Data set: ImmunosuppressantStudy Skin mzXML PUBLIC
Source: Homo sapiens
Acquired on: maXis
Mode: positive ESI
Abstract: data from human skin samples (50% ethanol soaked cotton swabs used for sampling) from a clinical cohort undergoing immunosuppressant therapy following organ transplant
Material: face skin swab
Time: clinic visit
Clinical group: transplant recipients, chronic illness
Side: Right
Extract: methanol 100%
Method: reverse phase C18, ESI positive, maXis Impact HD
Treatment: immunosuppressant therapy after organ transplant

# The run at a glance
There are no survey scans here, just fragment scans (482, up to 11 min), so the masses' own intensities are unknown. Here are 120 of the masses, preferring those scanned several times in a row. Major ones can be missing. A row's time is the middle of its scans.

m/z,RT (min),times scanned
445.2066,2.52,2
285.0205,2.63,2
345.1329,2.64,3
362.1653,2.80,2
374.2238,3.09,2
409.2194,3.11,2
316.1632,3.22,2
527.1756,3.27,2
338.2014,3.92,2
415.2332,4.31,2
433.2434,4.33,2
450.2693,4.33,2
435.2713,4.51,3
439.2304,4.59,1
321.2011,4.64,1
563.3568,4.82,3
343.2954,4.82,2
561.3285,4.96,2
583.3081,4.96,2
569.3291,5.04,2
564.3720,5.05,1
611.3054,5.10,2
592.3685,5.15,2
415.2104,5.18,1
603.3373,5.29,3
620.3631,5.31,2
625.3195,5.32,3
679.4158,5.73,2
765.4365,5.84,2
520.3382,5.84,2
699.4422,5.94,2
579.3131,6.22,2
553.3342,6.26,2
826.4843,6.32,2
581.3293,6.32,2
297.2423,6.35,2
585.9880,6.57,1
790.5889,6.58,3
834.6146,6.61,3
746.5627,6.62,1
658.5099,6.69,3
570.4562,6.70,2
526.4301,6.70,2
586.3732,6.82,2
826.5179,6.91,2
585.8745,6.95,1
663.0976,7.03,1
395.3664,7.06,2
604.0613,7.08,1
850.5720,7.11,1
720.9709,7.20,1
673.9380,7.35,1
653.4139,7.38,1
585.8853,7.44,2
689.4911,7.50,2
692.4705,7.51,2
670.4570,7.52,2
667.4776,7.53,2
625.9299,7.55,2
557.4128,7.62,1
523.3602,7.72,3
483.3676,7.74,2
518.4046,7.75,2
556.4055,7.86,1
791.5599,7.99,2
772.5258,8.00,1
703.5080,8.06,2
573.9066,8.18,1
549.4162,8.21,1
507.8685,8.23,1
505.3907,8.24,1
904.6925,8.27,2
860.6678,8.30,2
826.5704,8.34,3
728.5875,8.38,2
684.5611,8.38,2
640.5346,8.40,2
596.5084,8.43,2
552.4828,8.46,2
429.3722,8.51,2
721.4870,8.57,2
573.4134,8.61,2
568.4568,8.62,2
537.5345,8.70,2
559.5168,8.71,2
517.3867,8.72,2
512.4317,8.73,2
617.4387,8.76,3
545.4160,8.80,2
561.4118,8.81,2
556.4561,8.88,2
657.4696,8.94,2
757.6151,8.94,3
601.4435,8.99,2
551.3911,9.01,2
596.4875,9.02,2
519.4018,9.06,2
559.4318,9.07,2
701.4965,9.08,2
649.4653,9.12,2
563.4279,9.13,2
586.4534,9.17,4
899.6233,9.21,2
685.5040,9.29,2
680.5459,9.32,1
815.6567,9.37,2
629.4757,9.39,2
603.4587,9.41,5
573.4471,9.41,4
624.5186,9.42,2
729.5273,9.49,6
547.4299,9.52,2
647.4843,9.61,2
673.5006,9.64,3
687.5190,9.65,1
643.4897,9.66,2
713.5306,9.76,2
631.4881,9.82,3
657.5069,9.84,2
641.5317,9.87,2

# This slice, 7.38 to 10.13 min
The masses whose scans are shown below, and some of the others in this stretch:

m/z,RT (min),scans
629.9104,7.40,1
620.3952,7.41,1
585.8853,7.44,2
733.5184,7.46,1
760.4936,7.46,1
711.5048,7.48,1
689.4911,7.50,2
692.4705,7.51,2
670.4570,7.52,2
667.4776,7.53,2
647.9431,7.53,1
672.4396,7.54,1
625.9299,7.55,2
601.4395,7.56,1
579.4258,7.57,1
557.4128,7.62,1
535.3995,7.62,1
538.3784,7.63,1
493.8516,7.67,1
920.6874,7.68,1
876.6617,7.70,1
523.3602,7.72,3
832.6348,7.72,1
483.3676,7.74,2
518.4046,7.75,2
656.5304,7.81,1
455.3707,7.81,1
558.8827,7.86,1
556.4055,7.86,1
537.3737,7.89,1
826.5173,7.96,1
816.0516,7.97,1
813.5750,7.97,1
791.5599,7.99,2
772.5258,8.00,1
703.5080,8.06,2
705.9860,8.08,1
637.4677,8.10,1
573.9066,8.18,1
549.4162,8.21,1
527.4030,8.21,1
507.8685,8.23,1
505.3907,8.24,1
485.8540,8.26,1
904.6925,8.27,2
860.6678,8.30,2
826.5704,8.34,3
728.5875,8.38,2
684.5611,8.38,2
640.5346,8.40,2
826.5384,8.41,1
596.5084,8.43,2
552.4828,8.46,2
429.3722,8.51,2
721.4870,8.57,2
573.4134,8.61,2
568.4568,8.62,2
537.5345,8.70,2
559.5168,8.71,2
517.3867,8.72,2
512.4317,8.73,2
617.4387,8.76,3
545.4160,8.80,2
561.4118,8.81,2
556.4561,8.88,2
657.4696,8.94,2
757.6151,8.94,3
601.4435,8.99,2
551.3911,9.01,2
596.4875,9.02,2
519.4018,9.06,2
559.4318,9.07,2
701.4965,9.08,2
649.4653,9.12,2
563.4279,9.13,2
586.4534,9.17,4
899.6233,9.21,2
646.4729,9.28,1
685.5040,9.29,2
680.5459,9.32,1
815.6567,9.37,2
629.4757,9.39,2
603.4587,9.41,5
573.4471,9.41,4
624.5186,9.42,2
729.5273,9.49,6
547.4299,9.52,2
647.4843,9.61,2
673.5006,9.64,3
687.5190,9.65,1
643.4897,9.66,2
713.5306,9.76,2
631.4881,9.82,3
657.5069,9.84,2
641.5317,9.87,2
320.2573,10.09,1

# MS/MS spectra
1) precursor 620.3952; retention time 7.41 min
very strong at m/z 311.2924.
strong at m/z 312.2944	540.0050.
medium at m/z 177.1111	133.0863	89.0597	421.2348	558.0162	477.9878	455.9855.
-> By mass alone: 89.0597 C4H9O2+.

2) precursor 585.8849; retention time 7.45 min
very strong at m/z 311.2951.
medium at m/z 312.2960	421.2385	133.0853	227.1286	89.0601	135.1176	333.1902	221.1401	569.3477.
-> By mass alone: 135.1176 C10H15+, 89.0601 C4H9O2+.

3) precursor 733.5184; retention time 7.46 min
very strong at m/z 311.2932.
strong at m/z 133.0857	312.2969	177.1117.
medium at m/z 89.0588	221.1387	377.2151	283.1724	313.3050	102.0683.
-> By mass alone: 89.0588 C4H9O2+.

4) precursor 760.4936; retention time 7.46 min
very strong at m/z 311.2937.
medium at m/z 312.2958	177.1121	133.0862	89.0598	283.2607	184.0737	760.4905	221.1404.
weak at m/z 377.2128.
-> By mass alone: 89.0598 C4H9O2+.

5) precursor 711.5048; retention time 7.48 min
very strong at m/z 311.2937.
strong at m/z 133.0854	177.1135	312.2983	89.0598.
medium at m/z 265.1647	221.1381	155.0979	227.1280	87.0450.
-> By mass alone: 89.0598 C4H9O2+, 87.0450 C4H7O2+.

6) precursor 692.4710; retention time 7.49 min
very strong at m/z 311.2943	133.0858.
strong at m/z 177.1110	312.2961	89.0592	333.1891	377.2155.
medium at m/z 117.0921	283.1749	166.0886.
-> By mass alone: 117.0921 C6H13O2+, 89.0592 C4H9O2+.

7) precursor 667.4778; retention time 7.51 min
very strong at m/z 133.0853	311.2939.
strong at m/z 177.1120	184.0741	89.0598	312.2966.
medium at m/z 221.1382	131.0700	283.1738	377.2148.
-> Formula candidates: C38H67O9+, score 0.55. If right, neutral C38H66O9, [M+H]+. Assuming C38H67O9+: peaks explained: 377.2148 C18H33O8+, 311.2939 C20H39O2+, 283.1738 C12H27O7+, 131.0700 C6H11O3+.

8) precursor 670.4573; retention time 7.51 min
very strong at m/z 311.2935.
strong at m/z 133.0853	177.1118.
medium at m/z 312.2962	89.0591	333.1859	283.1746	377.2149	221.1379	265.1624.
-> By mass alone: 89.0591 C4H9O2+.

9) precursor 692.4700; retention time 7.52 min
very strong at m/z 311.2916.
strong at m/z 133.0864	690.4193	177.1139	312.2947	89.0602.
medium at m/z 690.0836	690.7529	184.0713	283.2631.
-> By mass alone: 89.0602 C4H9O2+.

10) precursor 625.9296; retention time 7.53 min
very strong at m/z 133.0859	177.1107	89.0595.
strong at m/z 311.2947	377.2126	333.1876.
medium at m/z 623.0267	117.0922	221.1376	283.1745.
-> By mass alone: 89.0595 C4H9O2+.

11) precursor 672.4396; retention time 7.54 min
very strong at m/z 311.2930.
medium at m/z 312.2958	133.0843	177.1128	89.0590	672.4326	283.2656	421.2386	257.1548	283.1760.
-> By mass alone: 89.0590 C4H9O2+.

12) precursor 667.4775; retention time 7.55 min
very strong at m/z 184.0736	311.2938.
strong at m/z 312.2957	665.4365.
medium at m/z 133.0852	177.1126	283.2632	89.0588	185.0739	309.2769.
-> By mass alone: 89.0588 C4H9O2+.

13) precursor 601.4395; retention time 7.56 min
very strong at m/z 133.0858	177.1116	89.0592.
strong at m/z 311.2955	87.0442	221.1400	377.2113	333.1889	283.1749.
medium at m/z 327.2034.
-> By mass alone: 89.0592 C4H9O2+, 87.0442 C4H7O2+.

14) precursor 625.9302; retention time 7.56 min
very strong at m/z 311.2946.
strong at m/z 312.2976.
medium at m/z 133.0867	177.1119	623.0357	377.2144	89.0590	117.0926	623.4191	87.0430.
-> By mass alone: 89.0590 C4H9O2+, 87.0430 C4H7O2+.

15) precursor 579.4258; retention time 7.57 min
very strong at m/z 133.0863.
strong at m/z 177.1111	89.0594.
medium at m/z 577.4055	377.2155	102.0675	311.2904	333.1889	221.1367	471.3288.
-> By mass alone: 89.0594 C4H9O2+.

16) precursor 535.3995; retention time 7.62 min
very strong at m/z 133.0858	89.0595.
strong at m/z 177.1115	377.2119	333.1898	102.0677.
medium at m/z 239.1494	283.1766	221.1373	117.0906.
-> Tentative composition C32H55O6+. A better scan would help confirm this.

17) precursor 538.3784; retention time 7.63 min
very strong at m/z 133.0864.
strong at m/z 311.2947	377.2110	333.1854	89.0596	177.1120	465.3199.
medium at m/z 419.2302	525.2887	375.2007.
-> By mass alone: 89.0596 C4H9O2+.

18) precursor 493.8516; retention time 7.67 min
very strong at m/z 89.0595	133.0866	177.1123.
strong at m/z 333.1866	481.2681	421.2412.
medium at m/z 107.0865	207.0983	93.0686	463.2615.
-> By mass alone: 107.0865 C8H11+, 89.0595 C4H9O2+.

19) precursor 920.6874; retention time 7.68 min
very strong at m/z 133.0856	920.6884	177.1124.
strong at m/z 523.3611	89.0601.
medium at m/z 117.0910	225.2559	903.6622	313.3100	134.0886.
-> Precursor loses NH3 to 903.6622. Peaks explained: 903.6622 C46H95O16+, 117.0910 C6H13O2+, 89.0601 C4H9O2+. C46H98NO16+; most likely C46H94O16 as [M+NH4]+. No structure assigned.
Chance of each structure for C46H94O16 [M+NH4]+: CCCCCCCCCCCCCCCCOCCOCCOCCOCCOCCOCCOCCOCCOCCOCCOCCOCCOCCOCCOCCO 22%; other 78%

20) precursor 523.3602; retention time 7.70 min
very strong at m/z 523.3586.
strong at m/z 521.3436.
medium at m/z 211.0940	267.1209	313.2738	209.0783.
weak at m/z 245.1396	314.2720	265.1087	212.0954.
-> Assigned product ions: 313.2738 C19H37O3+, 267.1209 C12H20NaO5+, 245.1396 C12H21O5+, 211.0940 C9H16NaO4+, 209.0783 C9H14NaO4+. The ion is C28H52NaO7+. Likely class: Glycerolipids.

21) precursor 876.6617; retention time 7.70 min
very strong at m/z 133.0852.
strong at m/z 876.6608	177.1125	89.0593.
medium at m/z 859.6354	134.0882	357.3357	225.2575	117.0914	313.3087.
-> Precursor loses NH3 to 859.6354. Fragment formulas: 859.6354 C44H91O15+, 357.3357 C22H45O3+, 313.3087 C20H41O2+, 225.2575 C16H33+, 117.0914 C6H13O2+, 89.0593 C4H9O2+. [M+NH4]+ of C44H90O15; a weak lead is CCCCCCCCCCCCCCCCOCCOCCOCCOCCOCCOCCOCCOCCOCCOCCOCCOCCOCCOCCO or something close to it.
Chance of each structure for C44H90O15 [M+NH4]+: CCCCCCCCCCCCCCCCOCCOCCOCCOCCOCCOCCOCCOCCOCCOCCOCCOCCOCCOCCO 33%; other 67%

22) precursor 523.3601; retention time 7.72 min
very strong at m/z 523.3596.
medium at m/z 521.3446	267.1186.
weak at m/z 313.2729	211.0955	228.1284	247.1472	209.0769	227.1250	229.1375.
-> The ion is C28H52NaO7+. A better scan would help confirm this.

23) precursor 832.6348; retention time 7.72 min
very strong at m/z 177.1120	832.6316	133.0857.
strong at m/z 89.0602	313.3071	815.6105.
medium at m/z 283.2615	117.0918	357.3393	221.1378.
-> Precursor loses NH3 to 815.6105. Peaks explained: 815.6105 C42H87O14+, 283.2615 C18H35O2+, 117.0918 C6H13O2+, 89.0602 C4H9O2+. C42H90NO14+; most likely C42H86O14 as [M+NH4]+. No structure assigned.
Chance of each structure for C42H86O14 [M+NH4]+: CCCCCCCCCCCCCCCCOCCOCCOCCOCCOCCOCCOCCOCCOCCOCCOCCOCCOCCO 26%; other 74%

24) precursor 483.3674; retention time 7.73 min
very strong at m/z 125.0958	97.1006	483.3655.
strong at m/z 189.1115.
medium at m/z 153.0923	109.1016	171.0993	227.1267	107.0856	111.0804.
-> Tentative composition C28H51O6+. May be an in-source fragment.

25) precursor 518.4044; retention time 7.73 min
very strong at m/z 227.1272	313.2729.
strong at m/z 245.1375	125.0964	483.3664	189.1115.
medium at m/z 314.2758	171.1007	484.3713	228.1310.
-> Precursor loses H2O + NH3 to 483.3664. Fragments: 313.2729 C19H37O3+, 245.1375 C12H21O5+, 227.1272 C12H19O4+, 125.0964 C8H13O+. Tentative composition C28H56NO7+.

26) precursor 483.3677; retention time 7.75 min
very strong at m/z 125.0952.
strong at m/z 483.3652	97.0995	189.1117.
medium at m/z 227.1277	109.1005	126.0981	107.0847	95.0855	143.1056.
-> Tentative composition C28H51O6+. May be an in-source fragment.

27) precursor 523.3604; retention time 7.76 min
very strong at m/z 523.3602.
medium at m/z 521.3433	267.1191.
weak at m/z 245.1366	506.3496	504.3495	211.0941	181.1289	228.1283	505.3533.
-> The ion is C28H52NaO7+. A better scan would help confirm this.

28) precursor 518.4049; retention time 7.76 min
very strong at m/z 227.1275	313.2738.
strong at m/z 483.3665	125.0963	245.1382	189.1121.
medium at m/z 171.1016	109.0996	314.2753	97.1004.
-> Precursor loses H2O + NH3 to 483.3665. Assigned product ions: 483.3665 C28H51O6+, 313.2738 C19H37O3+, 227.1275 C12H19O4+, 125.0963 C8H13O+. Tentative composition C28H56NO7+.

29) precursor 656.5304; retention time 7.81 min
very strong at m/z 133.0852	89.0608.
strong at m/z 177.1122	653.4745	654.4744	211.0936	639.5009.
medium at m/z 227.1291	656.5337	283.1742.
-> Peaks explained: 639.5009 C34H71O10+, 283.1742 C12H27O7+, 227.1291 C12H19O4+. C34H74NO10+; most likely C34H70O10 as [M+NH4]+. No structure assigned. Likely class: Organooxygen compounds.
Chance of each structure for C34H70O10 [M+NH4]+: CCCCCCCCCCCCCCCCOCCOCCOCCOCCOCCOCCOCCOCCOCCO 43%; other 57%

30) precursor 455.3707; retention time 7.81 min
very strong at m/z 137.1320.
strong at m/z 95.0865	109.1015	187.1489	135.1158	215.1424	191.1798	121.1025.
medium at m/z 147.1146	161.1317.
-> By mass alone: 137.1320 C10H17+, 109.1015 C8H13+, 95.0865 C7H11+.

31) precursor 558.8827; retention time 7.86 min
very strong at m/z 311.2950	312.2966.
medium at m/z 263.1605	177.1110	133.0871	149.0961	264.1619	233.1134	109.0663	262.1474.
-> Unknown.

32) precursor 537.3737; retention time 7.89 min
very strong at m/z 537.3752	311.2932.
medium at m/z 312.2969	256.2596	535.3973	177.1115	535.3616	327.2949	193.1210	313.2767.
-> Unknown.

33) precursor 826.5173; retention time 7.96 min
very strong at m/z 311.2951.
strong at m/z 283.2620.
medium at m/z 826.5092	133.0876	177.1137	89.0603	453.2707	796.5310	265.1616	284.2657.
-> By mass alone: 89.0603 C4H9O2+.

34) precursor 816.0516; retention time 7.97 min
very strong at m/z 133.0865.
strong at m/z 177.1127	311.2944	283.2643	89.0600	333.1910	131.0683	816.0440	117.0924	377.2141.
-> By mass alone: 89.0600 C4H9O2+.

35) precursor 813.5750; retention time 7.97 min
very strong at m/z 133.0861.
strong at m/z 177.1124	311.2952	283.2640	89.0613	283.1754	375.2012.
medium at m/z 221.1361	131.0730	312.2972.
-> Unknown.

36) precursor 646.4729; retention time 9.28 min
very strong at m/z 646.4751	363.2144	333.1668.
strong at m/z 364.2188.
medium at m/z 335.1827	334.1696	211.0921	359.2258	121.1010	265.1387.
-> By mass alone: 121.1010 C9H13+.

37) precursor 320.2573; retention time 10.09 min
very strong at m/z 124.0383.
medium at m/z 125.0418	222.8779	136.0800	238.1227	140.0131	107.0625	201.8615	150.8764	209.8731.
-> Tentative composition C20H34NO2+.

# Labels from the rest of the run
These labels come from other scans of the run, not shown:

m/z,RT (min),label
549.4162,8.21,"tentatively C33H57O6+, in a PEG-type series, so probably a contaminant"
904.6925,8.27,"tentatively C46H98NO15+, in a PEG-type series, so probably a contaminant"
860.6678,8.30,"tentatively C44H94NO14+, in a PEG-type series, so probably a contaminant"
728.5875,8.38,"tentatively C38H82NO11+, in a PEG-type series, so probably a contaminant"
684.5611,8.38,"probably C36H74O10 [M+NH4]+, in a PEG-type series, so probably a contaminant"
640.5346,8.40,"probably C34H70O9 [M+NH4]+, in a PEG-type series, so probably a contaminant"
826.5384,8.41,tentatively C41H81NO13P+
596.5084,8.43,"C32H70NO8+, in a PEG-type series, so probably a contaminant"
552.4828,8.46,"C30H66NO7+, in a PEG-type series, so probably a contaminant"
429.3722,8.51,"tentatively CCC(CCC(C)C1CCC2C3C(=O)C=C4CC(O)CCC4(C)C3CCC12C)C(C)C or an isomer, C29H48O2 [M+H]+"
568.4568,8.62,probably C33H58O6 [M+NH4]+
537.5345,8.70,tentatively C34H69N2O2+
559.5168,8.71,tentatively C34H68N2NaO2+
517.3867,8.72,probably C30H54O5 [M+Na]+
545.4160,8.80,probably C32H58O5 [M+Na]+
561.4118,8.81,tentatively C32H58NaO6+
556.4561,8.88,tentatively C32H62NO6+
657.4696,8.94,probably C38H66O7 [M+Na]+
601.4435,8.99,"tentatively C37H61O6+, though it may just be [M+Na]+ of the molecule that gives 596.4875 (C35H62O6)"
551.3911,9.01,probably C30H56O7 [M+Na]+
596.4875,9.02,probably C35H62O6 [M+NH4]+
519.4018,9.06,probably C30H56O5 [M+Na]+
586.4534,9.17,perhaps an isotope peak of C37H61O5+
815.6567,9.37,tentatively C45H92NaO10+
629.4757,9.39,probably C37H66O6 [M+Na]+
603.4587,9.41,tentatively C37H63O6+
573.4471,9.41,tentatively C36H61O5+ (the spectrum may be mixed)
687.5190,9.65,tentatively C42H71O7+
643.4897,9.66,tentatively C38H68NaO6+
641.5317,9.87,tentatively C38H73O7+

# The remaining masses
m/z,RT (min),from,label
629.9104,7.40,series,"probably an ethoxylated polymer, one of a series 44.026 Da apart in neutral mass"
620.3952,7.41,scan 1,unknown
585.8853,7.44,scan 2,unknown
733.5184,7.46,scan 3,unknown
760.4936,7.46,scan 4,unknown
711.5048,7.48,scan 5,unknown
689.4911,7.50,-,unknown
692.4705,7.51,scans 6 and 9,unknown
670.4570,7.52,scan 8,unknown
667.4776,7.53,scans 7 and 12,unknown
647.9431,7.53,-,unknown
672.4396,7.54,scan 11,unknown
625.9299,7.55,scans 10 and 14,unknown
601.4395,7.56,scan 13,unknown
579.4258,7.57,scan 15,unknown
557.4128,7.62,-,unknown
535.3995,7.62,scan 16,tentatively C32H55O6+
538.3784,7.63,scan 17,unknown
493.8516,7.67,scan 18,unknown
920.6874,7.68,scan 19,probably C46H94O16 [M+NH4]+
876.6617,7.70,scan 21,"tentatively CCCCCCCCCCCCCCCCOCCOCCOCCOCCOCCOCCOCCOCCOCCOCCOCCOCCOCCOCCO or an isomer, C44H90O15 [M+NH4]+, usually a lab contaminant"
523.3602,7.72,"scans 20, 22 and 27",C28H52NaO7+
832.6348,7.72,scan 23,probably C42H86O14 [M+NH4]+
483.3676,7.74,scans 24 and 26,tentatively C28H51O6+
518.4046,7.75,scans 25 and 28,tentatively C28H56NO7+
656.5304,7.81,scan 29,probably C34H70O10 [M+NH4]+
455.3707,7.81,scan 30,unknown
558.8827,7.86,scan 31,unknown
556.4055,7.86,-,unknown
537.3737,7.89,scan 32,unknown
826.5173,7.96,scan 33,unknown
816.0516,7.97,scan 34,unknown
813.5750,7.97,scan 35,unknown
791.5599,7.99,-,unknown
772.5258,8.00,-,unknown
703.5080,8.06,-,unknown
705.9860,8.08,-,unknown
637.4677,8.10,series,"probably an ethoxylated polymer, one of a series 44.026 Da apart in neutral mass"
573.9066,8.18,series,"probably an ethoxylated polymer, one of a series 44.026 Da apart in neutral mass"
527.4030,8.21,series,"probably an ethoxylated polymer, one of a series 44.026 Da apart in neutral mass"
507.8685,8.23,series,"probably an ethoxylated polymer, one of a series 44.026 Da apart in neutral mass"
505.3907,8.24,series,"probably an ethoxylated polymer, one of a series 44.026 Da apart in neutral mass"
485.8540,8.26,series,"probably an ethoxylated polymer, one of a series 44.026 Da apart in neutral mass"
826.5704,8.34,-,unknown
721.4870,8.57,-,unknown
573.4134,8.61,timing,probably [M+Na]+ of the molecule that gives 568.4568 (C33H58O6)
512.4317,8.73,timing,probably [M+NH4]+ of the molecule that gives 517.3867 (C30H54O5)
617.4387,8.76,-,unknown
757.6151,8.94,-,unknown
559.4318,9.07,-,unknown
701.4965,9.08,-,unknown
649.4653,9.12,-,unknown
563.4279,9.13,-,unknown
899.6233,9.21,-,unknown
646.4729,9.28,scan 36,unknown
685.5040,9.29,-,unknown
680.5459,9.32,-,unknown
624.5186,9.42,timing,probably [M+NH4]+ of the molecule that gives 629.4757 (C37H66O6)
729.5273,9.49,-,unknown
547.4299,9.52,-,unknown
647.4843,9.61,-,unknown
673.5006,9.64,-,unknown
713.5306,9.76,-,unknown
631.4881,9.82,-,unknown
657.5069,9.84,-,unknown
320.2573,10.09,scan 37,tentatively C20H34NO2+

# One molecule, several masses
- At 8.62 min, 2 masses probably come from one molecule, C33H58O6: 568.4568 [M+NH4]+ and 573.4134 [M+Na]+.
- At 8.72 min, 2 masses probably come from one molecule, C30H54O5: 517.3867 [M+Na]+ and 512.4317 [M+NH4]+.
- At 9.39 min, 2 masses probably come from one molecule, C37H66O6: 629.4757 [M+Na]+ and 624.5186 [M+NH4]+.